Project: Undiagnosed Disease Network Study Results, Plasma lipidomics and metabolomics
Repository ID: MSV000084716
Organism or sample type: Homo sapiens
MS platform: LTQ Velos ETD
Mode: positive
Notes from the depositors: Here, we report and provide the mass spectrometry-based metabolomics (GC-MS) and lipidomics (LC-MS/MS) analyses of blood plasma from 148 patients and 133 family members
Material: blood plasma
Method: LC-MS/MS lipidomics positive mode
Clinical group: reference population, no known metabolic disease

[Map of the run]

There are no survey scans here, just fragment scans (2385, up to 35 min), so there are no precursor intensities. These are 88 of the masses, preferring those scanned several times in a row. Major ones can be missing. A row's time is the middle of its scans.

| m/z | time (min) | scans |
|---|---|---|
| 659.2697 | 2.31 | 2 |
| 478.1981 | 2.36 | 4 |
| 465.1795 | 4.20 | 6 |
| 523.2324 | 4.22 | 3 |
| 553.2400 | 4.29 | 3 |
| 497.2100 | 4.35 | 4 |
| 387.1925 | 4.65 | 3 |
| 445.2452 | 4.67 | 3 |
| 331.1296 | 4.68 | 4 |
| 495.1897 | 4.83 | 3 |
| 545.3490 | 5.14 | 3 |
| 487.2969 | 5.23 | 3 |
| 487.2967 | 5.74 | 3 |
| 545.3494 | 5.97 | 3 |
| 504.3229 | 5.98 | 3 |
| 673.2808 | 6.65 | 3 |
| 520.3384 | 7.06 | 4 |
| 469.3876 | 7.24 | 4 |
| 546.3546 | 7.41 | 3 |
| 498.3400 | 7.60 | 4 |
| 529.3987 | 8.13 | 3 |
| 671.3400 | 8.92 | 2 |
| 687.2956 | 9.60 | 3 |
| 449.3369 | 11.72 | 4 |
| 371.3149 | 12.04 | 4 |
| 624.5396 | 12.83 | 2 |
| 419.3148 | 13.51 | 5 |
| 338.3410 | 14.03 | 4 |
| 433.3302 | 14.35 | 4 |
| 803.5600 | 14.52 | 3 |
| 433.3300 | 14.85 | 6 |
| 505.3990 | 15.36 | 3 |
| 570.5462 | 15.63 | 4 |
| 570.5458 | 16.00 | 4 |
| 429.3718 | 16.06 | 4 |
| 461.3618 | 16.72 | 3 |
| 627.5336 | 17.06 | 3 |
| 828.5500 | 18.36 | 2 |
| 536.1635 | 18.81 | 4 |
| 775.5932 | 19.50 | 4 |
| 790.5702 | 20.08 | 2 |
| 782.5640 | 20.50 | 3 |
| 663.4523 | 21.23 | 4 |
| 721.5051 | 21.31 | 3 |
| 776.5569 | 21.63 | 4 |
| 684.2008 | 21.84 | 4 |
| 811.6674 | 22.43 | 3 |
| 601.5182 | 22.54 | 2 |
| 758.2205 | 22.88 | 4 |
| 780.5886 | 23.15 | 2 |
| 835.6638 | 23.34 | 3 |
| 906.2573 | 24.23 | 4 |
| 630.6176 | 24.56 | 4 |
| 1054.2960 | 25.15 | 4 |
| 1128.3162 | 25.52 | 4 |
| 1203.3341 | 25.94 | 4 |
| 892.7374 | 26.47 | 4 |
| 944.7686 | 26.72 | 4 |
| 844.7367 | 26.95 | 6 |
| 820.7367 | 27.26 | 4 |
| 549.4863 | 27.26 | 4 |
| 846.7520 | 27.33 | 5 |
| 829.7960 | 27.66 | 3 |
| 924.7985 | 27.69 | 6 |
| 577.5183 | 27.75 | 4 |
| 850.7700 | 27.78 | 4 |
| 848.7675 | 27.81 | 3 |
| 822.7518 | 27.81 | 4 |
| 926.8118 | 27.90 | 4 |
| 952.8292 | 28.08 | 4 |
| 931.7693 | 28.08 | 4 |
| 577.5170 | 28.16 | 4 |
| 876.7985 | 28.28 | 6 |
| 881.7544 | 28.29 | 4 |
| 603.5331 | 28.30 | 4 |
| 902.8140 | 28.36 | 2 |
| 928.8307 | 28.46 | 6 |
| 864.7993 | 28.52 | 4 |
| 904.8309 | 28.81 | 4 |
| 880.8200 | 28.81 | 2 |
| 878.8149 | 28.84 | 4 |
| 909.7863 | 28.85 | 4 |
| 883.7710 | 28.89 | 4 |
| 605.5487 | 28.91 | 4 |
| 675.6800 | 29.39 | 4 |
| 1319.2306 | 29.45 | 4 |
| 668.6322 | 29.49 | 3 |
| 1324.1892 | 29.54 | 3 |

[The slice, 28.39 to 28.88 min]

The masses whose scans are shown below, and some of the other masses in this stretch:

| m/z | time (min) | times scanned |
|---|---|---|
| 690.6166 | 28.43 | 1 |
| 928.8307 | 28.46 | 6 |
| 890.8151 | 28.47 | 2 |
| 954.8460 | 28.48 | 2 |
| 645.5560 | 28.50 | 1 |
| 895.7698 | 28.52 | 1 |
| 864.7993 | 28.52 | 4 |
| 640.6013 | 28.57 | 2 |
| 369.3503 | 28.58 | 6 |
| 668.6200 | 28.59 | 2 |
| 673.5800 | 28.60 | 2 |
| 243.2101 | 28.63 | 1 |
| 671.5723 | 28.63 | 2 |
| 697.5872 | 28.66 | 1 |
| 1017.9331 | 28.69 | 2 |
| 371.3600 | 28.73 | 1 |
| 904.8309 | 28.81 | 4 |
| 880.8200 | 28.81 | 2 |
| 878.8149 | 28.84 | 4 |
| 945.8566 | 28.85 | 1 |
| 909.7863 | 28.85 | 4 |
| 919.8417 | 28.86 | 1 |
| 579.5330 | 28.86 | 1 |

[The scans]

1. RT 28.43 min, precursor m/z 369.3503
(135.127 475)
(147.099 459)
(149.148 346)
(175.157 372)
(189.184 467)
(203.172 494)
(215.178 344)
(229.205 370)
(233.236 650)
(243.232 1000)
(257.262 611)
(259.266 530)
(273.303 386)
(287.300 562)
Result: Best ion formula, uncertain: C27H45+. This scan alone may not settle the call. Much of the strong signal is not assigned to this ion.

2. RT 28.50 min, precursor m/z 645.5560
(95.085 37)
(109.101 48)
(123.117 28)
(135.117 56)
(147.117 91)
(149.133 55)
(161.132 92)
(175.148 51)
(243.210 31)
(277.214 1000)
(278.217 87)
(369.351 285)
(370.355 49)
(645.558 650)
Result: Tentatively the lipid CE 16:1 (C43H74O2, [M+Na]+). (p = 0.61).
Fragment ions:
109.101 = C8H13+
135.117 = C10H15+
147.117 = C11H15+
149.133 = C11H17+
161.132 = C12H17+
175.148 = C13H19+
277.214 = C16H30NaO2+
369.351 = C27H45+
645.558 = precursor

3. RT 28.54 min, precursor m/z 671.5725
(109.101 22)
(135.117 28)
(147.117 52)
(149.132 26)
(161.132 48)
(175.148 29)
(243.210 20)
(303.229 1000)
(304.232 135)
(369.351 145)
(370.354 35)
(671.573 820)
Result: Tentatively the lipid CE 18:2 (C45H76O2, [M+Na]+). (p = 0.58).
Fragment ions:
147.117 = C11H15+
161.132 = C12H17+
303.229 = C18H32NaO2+
369.351 = C27H45+
671.573 = precursor

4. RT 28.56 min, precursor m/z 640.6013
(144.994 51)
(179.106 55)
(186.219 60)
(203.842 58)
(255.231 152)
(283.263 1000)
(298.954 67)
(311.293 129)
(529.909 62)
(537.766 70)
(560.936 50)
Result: Elutes with scan 2, and together they fit one molecule, C43H74O2, as [M+Na]+ there and [M+NH4]+ here. The ion is then C43H78NO2+.
Fragment ions:
179.106 = C11H15O2+
255.231 = C16H31O2+
283.263 = C18H35O2+
311.293 = C20H39O2+

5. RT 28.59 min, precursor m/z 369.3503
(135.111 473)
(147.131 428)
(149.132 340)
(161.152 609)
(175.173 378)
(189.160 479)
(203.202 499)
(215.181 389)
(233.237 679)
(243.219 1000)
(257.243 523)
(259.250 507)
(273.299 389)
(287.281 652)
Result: Composition C27H45+; not identified further. This scan alone may not settle the call. Much of the strong signal is not assigned to this ion.

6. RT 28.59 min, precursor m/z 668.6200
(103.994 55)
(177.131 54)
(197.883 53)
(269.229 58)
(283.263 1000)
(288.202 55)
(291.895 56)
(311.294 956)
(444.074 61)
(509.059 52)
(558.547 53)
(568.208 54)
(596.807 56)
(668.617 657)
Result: Best ion formula, uncertain: C41H82NO5+. This scan alone may not settle the call. (p = 0.69).
Fragment ions:
283.263 = C18H35O2+
311.294 = C20H39O2+
558.547 = C34H72NO4+
668.617 = precursor

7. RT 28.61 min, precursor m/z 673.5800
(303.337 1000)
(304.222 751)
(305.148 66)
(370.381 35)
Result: Best ion formula, uncertain: C45H76NaO2+. The selected precursor is its M+2 isotope peak.

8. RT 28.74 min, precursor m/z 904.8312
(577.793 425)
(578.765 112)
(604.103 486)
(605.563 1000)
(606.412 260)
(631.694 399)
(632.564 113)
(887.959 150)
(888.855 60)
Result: Best ion formula, uncertain: C57H110NO6+.

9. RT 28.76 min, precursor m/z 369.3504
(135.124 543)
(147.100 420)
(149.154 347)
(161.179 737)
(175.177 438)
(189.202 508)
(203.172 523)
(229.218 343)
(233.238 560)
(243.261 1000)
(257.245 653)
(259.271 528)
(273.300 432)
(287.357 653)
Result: Composition C27H45+; not identified further. This scan alone may not settle the call. Much of the strong signal is not assigned to this ion.

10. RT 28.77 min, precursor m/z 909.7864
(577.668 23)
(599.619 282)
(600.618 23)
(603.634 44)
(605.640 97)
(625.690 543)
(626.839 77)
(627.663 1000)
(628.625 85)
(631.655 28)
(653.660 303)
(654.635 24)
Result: Composition C57H106NaO6+; not identified further. This scan alone may not settle the call.

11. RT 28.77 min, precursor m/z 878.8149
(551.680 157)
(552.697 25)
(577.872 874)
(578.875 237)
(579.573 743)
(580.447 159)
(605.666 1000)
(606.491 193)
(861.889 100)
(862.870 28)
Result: Best ion formula, uncertain: C55H108NO6+.

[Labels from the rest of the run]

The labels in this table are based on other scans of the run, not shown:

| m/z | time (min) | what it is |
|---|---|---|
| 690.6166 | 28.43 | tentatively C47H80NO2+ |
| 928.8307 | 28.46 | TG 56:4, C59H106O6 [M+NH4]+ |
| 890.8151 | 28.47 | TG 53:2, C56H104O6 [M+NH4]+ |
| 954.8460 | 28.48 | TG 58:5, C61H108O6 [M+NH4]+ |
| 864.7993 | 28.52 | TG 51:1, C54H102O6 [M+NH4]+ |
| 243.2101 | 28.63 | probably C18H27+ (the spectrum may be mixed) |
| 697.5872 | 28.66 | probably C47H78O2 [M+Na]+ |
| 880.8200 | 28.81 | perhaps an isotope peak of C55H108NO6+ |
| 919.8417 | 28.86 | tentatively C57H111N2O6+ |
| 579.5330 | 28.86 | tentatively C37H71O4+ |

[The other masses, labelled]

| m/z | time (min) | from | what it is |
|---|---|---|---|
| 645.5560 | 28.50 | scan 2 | tentatively CE 16:1, C43H74O2 [M+Na]+ |
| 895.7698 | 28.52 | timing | probably [M+Na]+ of the molecule that gives 890.8151 (TG 53:2) |
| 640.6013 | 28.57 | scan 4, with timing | probably [M+NH4]+ of the molecule that gives 645.5560 (tentatively CE 16:1) |
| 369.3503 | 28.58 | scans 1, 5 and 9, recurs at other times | tentatively C27H45+ (the spectrum may be mixed) (perhaps background, or a peak's tail) |
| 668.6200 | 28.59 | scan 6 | tentatively C41H82NO5+ |
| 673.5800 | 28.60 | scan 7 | perhaps an isotope peak of C45H76NaO2+ |
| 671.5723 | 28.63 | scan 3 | tentatively CE 18:2, C45H76O2 [M+Na]+ |
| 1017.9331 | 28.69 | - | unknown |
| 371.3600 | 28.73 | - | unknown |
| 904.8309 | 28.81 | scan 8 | tentatively C57H110NO6+ |
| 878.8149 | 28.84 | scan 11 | tentatively C55H108NO6+ |
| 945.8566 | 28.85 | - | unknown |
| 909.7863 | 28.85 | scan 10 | probably C57H106NaO6+ |

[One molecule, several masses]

- At 28.47 min, 2 masses probably come from one molecule, TG 53:2 (C56H104O6): 890.8151 [M+NH4]+ and 895.7698 [M+Na]+.
- At 28.50 min, 2 masses probably come from one molecule, tentatively CE 16:1 (C43H74O2): 645.5560 [M+Na]+ and 640.6013 [M+NH4]+.